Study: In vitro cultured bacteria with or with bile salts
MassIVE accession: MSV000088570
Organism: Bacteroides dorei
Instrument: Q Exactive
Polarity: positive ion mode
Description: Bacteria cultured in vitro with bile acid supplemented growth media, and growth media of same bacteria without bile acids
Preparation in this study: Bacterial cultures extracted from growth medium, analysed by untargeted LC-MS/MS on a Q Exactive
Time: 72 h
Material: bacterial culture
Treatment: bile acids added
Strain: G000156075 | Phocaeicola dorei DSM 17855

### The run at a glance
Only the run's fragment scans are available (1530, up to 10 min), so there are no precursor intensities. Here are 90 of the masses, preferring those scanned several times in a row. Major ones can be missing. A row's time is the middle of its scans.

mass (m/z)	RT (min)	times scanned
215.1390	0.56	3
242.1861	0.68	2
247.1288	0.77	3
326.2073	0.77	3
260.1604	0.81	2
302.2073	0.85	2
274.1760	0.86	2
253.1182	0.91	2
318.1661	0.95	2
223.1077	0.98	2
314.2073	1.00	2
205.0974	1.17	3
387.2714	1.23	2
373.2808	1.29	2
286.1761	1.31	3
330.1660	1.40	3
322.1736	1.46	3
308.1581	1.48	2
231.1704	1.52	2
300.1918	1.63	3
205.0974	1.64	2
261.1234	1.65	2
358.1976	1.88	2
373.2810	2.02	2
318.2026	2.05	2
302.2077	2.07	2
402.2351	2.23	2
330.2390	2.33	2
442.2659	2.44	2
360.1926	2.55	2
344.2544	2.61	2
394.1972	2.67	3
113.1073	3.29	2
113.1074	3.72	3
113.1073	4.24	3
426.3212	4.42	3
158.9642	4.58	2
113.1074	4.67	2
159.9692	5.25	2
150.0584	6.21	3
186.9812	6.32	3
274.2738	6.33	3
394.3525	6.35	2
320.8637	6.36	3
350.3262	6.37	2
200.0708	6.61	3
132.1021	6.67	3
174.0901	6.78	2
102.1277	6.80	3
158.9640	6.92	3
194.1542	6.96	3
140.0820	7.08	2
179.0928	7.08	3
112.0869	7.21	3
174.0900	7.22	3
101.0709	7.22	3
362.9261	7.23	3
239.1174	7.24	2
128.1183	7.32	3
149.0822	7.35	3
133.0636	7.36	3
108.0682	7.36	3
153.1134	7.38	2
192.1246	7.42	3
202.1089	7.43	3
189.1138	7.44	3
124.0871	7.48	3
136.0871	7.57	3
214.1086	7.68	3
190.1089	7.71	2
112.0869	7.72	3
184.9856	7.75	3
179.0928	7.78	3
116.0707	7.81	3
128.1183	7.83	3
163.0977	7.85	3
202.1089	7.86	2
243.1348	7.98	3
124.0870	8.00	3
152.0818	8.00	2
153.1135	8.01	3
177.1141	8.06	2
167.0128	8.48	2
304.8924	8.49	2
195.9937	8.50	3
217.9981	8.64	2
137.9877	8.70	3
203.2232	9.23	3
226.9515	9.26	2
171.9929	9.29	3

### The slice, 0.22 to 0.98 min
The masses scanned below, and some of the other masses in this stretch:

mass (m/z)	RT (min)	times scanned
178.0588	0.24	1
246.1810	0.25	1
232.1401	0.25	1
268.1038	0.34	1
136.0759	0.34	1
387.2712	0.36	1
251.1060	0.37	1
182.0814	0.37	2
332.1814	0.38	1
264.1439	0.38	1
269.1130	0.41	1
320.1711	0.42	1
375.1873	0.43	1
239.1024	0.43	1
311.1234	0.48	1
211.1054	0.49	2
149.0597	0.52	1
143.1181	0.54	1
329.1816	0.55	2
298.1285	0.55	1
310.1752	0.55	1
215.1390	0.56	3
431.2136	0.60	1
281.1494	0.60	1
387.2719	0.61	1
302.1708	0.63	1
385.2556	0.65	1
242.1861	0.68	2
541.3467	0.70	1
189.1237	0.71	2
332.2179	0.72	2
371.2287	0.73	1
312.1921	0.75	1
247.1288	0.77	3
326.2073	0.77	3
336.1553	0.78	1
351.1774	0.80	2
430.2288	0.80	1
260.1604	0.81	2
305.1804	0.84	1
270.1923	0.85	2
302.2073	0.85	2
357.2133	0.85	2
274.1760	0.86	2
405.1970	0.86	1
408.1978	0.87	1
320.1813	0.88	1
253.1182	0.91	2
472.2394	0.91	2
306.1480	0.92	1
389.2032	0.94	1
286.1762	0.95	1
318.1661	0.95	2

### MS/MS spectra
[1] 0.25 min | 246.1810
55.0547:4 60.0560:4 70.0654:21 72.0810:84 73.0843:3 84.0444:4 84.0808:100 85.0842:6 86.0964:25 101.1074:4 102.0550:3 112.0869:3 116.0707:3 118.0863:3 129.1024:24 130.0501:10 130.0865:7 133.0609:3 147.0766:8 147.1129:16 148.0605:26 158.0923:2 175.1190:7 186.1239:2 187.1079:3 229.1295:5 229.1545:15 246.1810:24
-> C11H24N3O3+; most likely C11H23N3O3 as [M+H]+. No structure assigned. Likely class: Carboxylic acids and derivatives.
Chance of each structure for C11H23N3O3 [M+H]+: Valyllysine, CC(C)C(N)C(=O)NC(CCCCN)C(=O)O: 0.39; Lysylvaline, CC(C)C(NC(=O)C(N)CCCCN)C(=O)O: 0.05; something else: 0.56
Annotated peaks: 246.1810 C11H24N3O3+ (precursor); 229.1545 C11H21N2O3+; 147.1129 C6H15N2O2+; 147.0766 C5H11N2O3+; 130.0865 C6H12NO2+; 130.0501 C5H8NO3+; 129.1024 C6H13N2O+; 101.1074 C5H13N2+; 86.0964 C5H12N+; 84.0808 C5H10N+; 84.0444 C4H6NO+; 72.0810 C4H10N+; 70.0654 C4H8N+; 55.0547 C4H7+

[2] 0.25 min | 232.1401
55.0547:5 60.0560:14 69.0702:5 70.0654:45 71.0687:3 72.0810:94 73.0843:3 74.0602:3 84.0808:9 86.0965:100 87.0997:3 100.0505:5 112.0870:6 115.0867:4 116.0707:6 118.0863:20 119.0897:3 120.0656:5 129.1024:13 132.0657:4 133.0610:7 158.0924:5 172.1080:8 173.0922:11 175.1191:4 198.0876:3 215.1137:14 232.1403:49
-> C8H18N5O3+; most likely C8H17N5O3 as [M+H]+. No structure assigned.
Chance of each structure for C8H17N5O3 [M+H]+: Gly-Arg, N=C(N)NCCCC(NC(=O)CN)C(=O)O: 0.33; Arginylglycine, N=C(N)NCCCC(N)C(=O)NCC(=O)O: 0.07; something else: 0.60
Annotated peaks: 232.1403 C8H18N5O3+ (precursor); 215.1137 C8H15N4O3+; 175.1191 C6H15N4O2+; 173.0922 C7H13N2O3+; 172.1080 C7H14N3O2+; 158.0924 C6H12N3O2+; 133.0610 C4H9N2O3+; 129.1024 C6H13N2O+; 120.0656 C4H10NO3+; 118.0863 C5H12NO2+; 116.0707 C5H10NO2+; 115.0867 C5H11N2O+; 112.0870 C5H10N3+; 100.0505 C3H6N3O+; 86.0965 C5H12N+; 84.0808 C5H10N+; 72.0810 C4H10N+; 70.0654 C4H8N+; 69.0702 C5H9+; 55.0547 C4H7+

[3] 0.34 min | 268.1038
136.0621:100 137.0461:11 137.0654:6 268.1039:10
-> Adenosine, Nc1ncnc2c1ncn2C1OC(CO)C(O)C1O; C10H13N5O4, [M+H]+. No standard was run.
Chance of each structure for C10H13N5O4 [M+H]+: Adenosine, Nc1ncnc2c1ncn2C1OC(CO)C(O)C1O: 0.92; something else: 0.08
Annotated peaks: 268.1039 C10H14N5O4+ (precursor); 137.0461 C5H5N4O+; 136.0621 C5H6N5+ protonated adenine

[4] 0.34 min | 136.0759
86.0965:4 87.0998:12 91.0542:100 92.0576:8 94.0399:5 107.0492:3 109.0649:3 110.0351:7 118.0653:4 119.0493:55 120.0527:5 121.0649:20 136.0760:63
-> The ion is C8H10NO+. May be an in-source fragment.
Annotated peaks: 136.0760 C8H10NO+ (precursor); 119.0493 C8H7O+; 91.0542 C7H7+

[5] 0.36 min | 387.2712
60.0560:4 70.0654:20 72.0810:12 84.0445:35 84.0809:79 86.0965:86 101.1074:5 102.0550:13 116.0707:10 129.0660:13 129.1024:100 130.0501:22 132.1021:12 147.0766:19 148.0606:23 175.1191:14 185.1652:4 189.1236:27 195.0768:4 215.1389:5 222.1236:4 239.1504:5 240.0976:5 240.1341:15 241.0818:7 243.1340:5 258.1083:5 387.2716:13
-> C17H35N6O4+; most likely C17H34N6O4 as [M+H]+. No structure assigned.
Annotated peaks: 387.2716 C17H35N6O4+ (precursor); 243.1340 C11H19N2O4+; 240.1341 C11H18N3O3+; 239.1504 C11H19N4O2+; 215.1389 C10H19N2O3+; 195.0768 C9H11N2O3+; 189.1236 C8H17N2O3+; 185.1652 C10H21N2O+; 175.1191 C6H15N4O2+; 148.0606 C5H10NO4+; 147.0766 C5H11N2O3+; 132.1021 C6H14NO2+; 130.0501 C5H8NO3+; 129.1024 C6H13N2O+; 129.0660 C5H9N2O2+; 116.0707 C5H10NO2+; 102.0550 C4H8NO2+; 101.1074 C5H13N2+; 86.0965 C5H12N+; 84.0809 C5H10N+; 84.0445 C4H6NO+; 72.0810 C4H10N+; 70.0654 C4H8N+

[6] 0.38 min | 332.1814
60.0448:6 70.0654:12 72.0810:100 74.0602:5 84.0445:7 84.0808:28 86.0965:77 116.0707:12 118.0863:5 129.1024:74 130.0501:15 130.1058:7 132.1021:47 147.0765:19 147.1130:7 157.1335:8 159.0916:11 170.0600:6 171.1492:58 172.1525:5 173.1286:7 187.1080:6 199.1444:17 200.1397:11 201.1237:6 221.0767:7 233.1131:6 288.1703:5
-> C14H26N3O6+; most likely C14H25N3O6 as [M+H]+. No structure assigned.
Chance of each structure for C14H25N3O6 [M+H]+: Val-Val-Asp, CC(C)C(N)C(=O)NC(C(=O)NC(CC(=O)O)C(=O)O)C(C)C: 0.16; something else: 0.84
Annotated peaks: 233.1131 C9H17N2O5+; 221.0767 C7H13N2O6+; 201.1237 C9H17N2O3+; 200.1397 C9H18N3O2+; 199.1444 C10H19N2O2+; 187.1080 C8H15N2O3+; 173.1286 C8H17N2O2+; 171.1492 C9H19N2O+; 170.0600 C11H8NO+; 159.0916 C10H11N2+; 157.1335 C8H17N2O+; 147.1130 C6H15N2O2+; 147.0765 C5H11N2O3+; 132.1021 C6H14NO2+; 130.0501 C5H8NO3+; 129.1024 C6H13N2O+; 118.0863 C5H12NO2+; 116.0707 C5H10NO2+; 86.0965 C5H12N+; 84.0808 C5H10N+; 84.0445 C4H6NO+; 74.0602 C3H8NO+; 72.0810 C4H10N+; 70.0654 C4H8N+; 60.0448 C2H6NO+

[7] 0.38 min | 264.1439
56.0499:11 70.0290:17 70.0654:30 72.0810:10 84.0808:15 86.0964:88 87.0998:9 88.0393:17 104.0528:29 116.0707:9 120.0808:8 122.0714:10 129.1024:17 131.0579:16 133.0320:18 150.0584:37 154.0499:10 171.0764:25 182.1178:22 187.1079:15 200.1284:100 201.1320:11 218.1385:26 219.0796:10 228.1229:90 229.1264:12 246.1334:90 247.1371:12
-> C11H22NO6+; most likely C11H21NO6 as [M+H]+. No structure assigned. Likely class: Carboxylic acids and derivatives.
Chance of each structure for C11H21NO6 [M+H]+: CC(C)CC(NCC(=O)C(O)C(O)CO)C(=O)O: 0.13; something else: 0.87
Annotated peaks: 246.1334 C11H20NO5+; 228.1229 C11H18NO4+; 218.1385 C10H20NO4+; 200.1284 C10H18NO3+; 182.1178 C10H16NO2+; 120.0808 C8H10N+; 116.0707 C5H10NO2+; 88.0393 C3H6NO2+; 86.0964 C5H12N+; 84.0808 C5H10N+; 72.0810 C4H10N+; 70.0654 C4H8N+; 70.0290 C3H4NO+; 56.0499 C3H6N+

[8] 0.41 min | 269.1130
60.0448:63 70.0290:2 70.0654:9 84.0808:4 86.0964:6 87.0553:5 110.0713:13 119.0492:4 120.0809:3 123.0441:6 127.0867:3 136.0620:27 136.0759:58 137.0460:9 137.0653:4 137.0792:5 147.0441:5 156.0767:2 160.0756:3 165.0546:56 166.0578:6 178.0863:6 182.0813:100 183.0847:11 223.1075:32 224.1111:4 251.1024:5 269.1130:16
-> Formula C12H16N2O5, ion [M+H]+. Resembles Ser-Tyr (NC(CO)C(=O)NC(Cc1ccc(O)cc1)C(=O)O) but not peak for peak; possibly an isomer.
Annotated peaks: 269.1130 C12H17N2O5+ (precursor); 251.1024 C12H15N2O4+; 223.1075 C11H15N2O3+; 182.0813 C9H12NO3+; 178.0863 C10H12NO2+; 165.0546 C9H9O3+; 160.0756 C10H10NO+; 147.0441 C9H7O2+; 136.0759 C8H10NO+; 123.0441 C7H7O2+; 119.0492 C8H7O+; 87.0553 C3H7N2O+; 60.0448 C2H6NO+

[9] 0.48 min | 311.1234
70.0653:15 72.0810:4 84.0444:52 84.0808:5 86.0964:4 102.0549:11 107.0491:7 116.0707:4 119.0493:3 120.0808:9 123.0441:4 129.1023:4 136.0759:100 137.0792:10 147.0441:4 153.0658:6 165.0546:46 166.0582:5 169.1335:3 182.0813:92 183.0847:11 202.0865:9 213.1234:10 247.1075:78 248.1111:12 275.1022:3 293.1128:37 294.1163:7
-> Putatively alpha-Glutamyl-Tyrosine (C14H18N2O6, [M+H]+): Oc1ccc(CC(NC(=O)C(N)CCC(=O)O)C(=O)O)cc1.
Annotated peaks: 293.1128 C14H17N2O5+; 247.1075 C13H15N2O3+; 213.1234 C10H17N2O3+; 202.0865 C12H12NO2+; 182.0813 C9H12NO3+ (*NC(Cc1ccc(O)cc1)C(=O)O); 165.0546 C9H9O3+ (*C(Cc1ccc(O)cc1)C(=O)O); 153.0658 C7H9N2O2+; 147.0441 C9H7O2+; 136.0759 C8H10NO+ tyrosine immonium; 129.1023 C6H13N2O+; 123.0441 C7H7O2+; 120.0808 C8H10N+ phenylalanine immonium; 119.0493 C8H7O+; 116.0707 C5H10NO2+; 107.0491 C7H7O+ hydroxybenzyl; 102.0549 C4H8NO2+ (*C(N)CCC(=O)O); 86.0964 C5H12N+; 84.0808 C5H10N+; 84.0444 C4H6NO+

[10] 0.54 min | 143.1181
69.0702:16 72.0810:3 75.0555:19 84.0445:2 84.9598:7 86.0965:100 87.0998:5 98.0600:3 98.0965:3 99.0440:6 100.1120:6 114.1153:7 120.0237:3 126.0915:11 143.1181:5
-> The ion is C7H15N2O+. Likely class: Carboxylic acids and derivatives.
Annotated peaks: 143.1181 C7H15N2O+ (precursor); 126.0915 C7H12NO+; 100.1120 C6H14N+; 86.0965 C5H12N+; 75.0555 C2H7N2O+; 69.0702 C5H9+

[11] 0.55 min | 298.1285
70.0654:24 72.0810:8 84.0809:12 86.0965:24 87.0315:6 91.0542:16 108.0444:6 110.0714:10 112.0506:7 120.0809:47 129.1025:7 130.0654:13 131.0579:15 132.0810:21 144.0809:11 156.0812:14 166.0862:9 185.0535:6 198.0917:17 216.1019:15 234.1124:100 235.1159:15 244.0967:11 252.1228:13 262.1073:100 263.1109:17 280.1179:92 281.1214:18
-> C14H20NO6+; most likely C14H19NO6 as [M+H]+. No structure assigned.
Chance of each structure for C14H19NO6 [M+H]+: O=C(O)C(Cc1ccccc1)NCC1(O)OCC(O)C1O: 0.24; O=C(O)C(Cc1ccccc1)NCC(=O)C(O)C(O)CO: 0.19; something else: 0.57
Annotated peaks: 280.1179 C14H18NO5+; 262.1073 C14H16NO4+; 252.1228 C13H18NO4+; 244.0967 C14H14NO3+; 234.1124 C13H16NO3+; 216.1019 C13H14NO2+; 198.0917 C13H12NO+; 166.0862 C9H12NO2+; 156.0812 C11H10N+; 144.0809 C10H10N+; 132.0810 C9H10N+; 130.0654 C9H8N+; 120.0809 C8H10N+; 108.0444 C6H6NO+; 91.0542 C7H7+; 86.0965 C5H12N+; 84.0809 C5H10N+; 72.0810 C4H10N+; 70.0654 C4H8N+

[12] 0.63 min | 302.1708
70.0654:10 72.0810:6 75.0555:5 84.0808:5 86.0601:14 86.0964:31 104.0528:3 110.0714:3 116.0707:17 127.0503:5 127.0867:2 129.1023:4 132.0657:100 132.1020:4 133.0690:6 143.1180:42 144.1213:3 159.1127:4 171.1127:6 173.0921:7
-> C13H24N3O5+; most likely C13H23N3O5 as [M+H]+. No structure assigned. Likely class: Carboxylic acids and derivatives.
Chance of each structure for C13H23N3O5 [M+H]+: CC(C)CC(NC(=O)CN)C(=O)N1CC(O)CC1C(=O)O: 0.27; CCC(C)C(NC(=O)CN)C(=O)N1CC(O)CC1C(=O)O (in silico): 0.06; something else: 0.67
Annotated peaks: 173.0921 C7H13N2O3+; 171.1127 C8H15N2O2+; 143.1180 C7H15N2O+; 132.1020 C6H14NO2+; 132.0657 C5H10NO3+; 129.1023 C6H13N2O+; 127.0503 C5H7N2O2+; 116.0707 C5H10NO2+; 86.0964 C5H12N+; 86.0601 C4H8NO+; 84.0808 C5H10N+; 75.0555 C2H7N2O+; 72.0810 C4H10N+; 70.0654 C4H8N+

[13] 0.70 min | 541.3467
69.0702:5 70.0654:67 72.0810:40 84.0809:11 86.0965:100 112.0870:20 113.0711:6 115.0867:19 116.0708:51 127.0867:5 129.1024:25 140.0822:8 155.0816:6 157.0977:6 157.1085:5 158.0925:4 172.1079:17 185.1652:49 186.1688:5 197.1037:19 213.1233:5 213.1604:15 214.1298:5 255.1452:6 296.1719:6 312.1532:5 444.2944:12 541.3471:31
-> C24H45N8O6+; most likely C24H44N8O6 as [M+H]+. No structure assigned. Likely class: Polypeptides.
Annotated peaks: 541.3471 C24H45N8O6+ (precursor); 296.1719 C13H22N5O3+; 255.1452 C11H19N4O3+; 214.1298 C8H16N5O2+; 213.1604 C11H21N2O2+; 213.1233 C10H17N2O3+; 197.1037 C8H13N4O2+; 185.1652 C10H21N2O+; 172.1079 C7H14N3O2+; 158.0925 C6H12N3O2+; 157.1085 C6H13N4O+; 157.0977 C7H13N2O2+; 155.0816 C7H11N2O2+; 140.0822 C6H10N3O+; 129.1024 C6H13N2O+; 127.0867 C6H11N2O+; 116.0708 C5H10NO2+; 115.0867 C5H11N2O+; 113.0711 C5H9N2O+; 112.0870 C5H10N3+; 86.0965 C5H12N+; 84.0809 C5H10N+; 72.0810 C4H10N+; 70.0654 C4H8N+; 69.0702 C5H9+

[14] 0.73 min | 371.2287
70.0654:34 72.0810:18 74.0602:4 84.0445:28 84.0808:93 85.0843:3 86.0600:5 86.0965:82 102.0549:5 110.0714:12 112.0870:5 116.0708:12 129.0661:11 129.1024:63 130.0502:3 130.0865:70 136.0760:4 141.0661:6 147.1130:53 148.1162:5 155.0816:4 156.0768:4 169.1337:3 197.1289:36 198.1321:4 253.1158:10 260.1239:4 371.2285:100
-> Level 3: related to the [M+H]+ ion of PyroGlu-Pro-Lys, NCCCCC(NC(=O)C1CCCN1C(=O)C1CCC(=O)N1)C(=O)O, with +CH4 (+16.0313 Da). Ion C17H31N4O5+, neutral C17H30N4O5. The scaffold is a hypothesis.
Annotated peaks: 371.2285 C17H31N4O5+ (precursor); 197.1289 C10H17N2O2+; 147.1130 C6H15N2O2+; 130.0865 C6H12NO2+; 129.1024 C6H13N2O+; 86.0965 C5H12N+; 84.0808 C5H10N+; 84.0445 C4H6NO+; 70.0654 C4H8N+

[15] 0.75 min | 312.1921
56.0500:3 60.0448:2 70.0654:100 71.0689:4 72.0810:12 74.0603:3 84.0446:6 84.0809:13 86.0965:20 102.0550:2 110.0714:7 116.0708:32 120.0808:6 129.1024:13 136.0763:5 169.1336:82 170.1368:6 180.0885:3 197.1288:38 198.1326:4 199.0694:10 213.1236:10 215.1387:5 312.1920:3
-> C15H26N3O4+; most likely C15H25N3O4 as [M+H]+. No structure assigned.
Annotated peaks: 312.1920 C15H26N3O4+ (precursor); 215.1387 C10H19N2O3+; 213.1236 C10H17N2O3+; 197.1288 C10H17N2O2+; 169.1336 C9H17N2O+; 136.0763 C8H10NO+; 129.1024 C6H13N2O+; 120.0808 C8H10N+; 116.0708 C5H10NO2+; 110.0714 C5H8N3+; 86.0965 C5H12N+; 84.0809 C5H10N+; 84.0446 C4H6NO+; 72.0810 C4H10N+; 70.0654 C4H8N+

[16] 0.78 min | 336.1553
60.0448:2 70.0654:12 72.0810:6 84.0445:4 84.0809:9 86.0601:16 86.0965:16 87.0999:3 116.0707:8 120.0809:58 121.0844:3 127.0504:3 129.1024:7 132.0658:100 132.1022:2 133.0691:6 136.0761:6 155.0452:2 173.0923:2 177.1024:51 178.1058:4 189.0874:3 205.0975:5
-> C16H22N3O5+; most likely C16H21N3O5 as [M+H]+. No structure assigned.
Chance of each structure for C16H21N3O5 [M+H]+: NCC(=O)NC(Cc1ccccc1)C(=O)N1CC(O)CC1C(=O)O (in silico): 0.13; NC(Cc1ccccc1)C(=O)NCC(=O)N1CC(O)CC1C(=O)O (in silico): 0.08; something else: 0.79
Annotated peaks: 205.0975 C11H13N2O2+; 177.1024 C10H13N2O+; 136.0761 C8H10NO+; 132.0658 C5H10NO3+; 129.1024 C6H13N2O+; 120.0809 C8H10N+; 116.0707 C5H10NO2+; 86.0965 C5H12N+; 86.0601 C4H8NO+; 84.0809 C5H10N+; 84.0445 C4H6NO+; 72.0810 C4H10N+; 70.0654 C4H8N+

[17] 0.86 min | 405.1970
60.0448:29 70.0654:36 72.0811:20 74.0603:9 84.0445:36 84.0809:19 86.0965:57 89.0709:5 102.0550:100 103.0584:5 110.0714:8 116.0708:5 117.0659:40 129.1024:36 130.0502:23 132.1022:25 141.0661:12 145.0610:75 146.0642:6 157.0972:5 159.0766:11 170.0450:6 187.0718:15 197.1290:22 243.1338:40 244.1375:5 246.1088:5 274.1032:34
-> C16H29N4O8+; most likely C16H28N4O8 as [M+H]+. No structure assigned.
Annotated peaks: 274.1032 C10H16N3O6+; 246.1088 C9H16N3O5+; 243.1338 C11H19N2O4+; 197.1290 C10H17N2O2+; 187.0718 C7H11N2O4+; 170.0450 C7H8NO4+; 159.0766 C6H11N2O3+; 157.0972 C7H13N2O2+; 145.0610 C5H9N2O3+; 141.0661 C6H9N2O2+; 132.1022 C6H14NO2+; 130.0502 C5H8NO3+; 129.1024 C6H13N2O+; 117.0659 C4H9N2O2+; 116.0708 C5H10NO2+; 110.0714 C5H8N3+; 102.0550 C4H8NO2+; 89.0709 C3H9N2O+; 86.0965 C5H12N+; 84.0809 C5H10N+; 84.0445 C4H6NO+; 74.0603 C3H8NO+; 72.0811 C4H10N+; 70.0654 C4H8N+; 60.0448 C2H6NO+

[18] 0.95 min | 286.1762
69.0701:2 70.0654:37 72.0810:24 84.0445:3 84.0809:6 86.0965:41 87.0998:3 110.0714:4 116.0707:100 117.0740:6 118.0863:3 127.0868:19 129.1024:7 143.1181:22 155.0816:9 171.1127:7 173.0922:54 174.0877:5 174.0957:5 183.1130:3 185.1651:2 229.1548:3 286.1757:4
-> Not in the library, but it fragments like H-Gly-Gly-Pro-OH (NCC(=O)NCC(=O)N1CCCC1C(=O)O) offset by +56.0626 = +C4H8. Formula C13H23N3O4, [M+H]+. The link is tentative.
Annotated peaks: 286.1757 C13H24N3O4+ (precursor); 229.1548 C11H21N2O3+; 174.0877 C6H12N3O3+; 173.0922 C7H13N2O3+; 171.1127 C8H15N2O2+; 155.0816 C7H11N2O2+; 143.1181 C7H15N2O+; 127.0868 C6H11N2O+; 116.0707 C5H10NO2+; 70.0654 C4H8N+

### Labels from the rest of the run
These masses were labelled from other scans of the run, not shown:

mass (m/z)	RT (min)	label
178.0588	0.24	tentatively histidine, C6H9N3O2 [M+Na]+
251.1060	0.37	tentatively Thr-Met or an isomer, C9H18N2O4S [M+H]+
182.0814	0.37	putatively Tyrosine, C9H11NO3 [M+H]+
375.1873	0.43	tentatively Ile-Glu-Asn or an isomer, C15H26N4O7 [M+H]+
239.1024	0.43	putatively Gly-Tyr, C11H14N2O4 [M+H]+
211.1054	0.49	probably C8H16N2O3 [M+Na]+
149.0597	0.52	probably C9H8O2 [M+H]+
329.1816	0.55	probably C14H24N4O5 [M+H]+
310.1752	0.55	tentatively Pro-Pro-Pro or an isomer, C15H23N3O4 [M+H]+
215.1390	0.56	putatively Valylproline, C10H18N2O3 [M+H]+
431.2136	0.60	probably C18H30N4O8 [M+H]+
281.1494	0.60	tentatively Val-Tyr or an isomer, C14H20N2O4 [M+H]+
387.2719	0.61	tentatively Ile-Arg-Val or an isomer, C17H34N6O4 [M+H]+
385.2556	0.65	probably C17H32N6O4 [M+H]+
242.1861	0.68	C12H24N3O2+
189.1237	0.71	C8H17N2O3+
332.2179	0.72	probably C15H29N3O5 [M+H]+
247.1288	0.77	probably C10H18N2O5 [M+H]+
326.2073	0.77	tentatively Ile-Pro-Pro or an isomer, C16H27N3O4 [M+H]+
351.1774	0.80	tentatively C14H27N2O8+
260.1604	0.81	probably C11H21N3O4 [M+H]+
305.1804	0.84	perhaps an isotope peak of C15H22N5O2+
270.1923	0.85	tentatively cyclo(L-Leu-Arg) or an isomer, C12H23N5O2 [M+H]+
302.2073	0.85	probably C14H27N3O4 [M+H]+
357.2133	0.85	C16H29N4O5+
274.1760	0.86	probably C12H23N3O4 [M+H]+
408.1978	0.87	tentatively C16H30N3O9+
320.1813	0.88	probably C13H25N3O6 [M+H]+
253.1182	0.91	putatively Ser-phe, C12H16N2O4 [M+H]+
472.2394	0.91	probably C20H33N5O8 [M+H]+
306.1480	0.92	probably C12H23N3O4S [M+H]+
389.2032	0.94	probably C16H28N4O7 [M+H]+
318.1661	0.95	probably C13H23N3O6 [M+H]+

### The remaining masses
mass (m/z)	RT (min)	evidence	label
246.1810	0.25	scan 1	probably C11H23N3O3 [M+H]+
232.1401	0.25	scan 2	probably C8H17N5O3 [M+H]+
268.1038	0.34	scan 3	Adenosine, C10H13N5O4 [M+H]+
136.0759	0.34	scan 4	C8H10NO+
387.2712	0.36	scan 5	probably C17H34N6O4 [M+H]+
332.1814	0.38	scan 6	probably C14H25N3O6 [M+H]+
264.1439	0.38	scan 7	probably C11H21NO6 [M+H]+
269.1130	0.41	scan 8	tentatively Ser-Tyr or an isomer, C12H16N2O5 [M+H]+
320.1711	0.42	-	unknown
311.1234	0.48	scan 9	putatively alpha-Glutamyl-Tyrosine, C14H18N2O6 [M+H]+
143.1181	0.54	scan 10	C7H15N2O+
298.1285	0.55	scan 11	probably C14H19NO6 [M+H]+
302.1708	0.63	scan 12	probably C13H23N3O5 [M+H]+
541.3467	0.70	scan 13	probably C24H44N8O6 [M+H]+
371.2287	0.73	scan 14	probably C17H30N4O5 [M+H]+
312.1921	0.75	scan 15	probably C15H25N3O4 [M+H]+
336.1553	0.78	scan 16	probably C16H21N3O5 [M+H]+
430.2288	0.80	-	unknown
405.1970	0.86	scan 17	probably C16H28N4O8 [M+H]+
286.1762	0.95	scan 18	probably C13H23N3O4 [M+H]+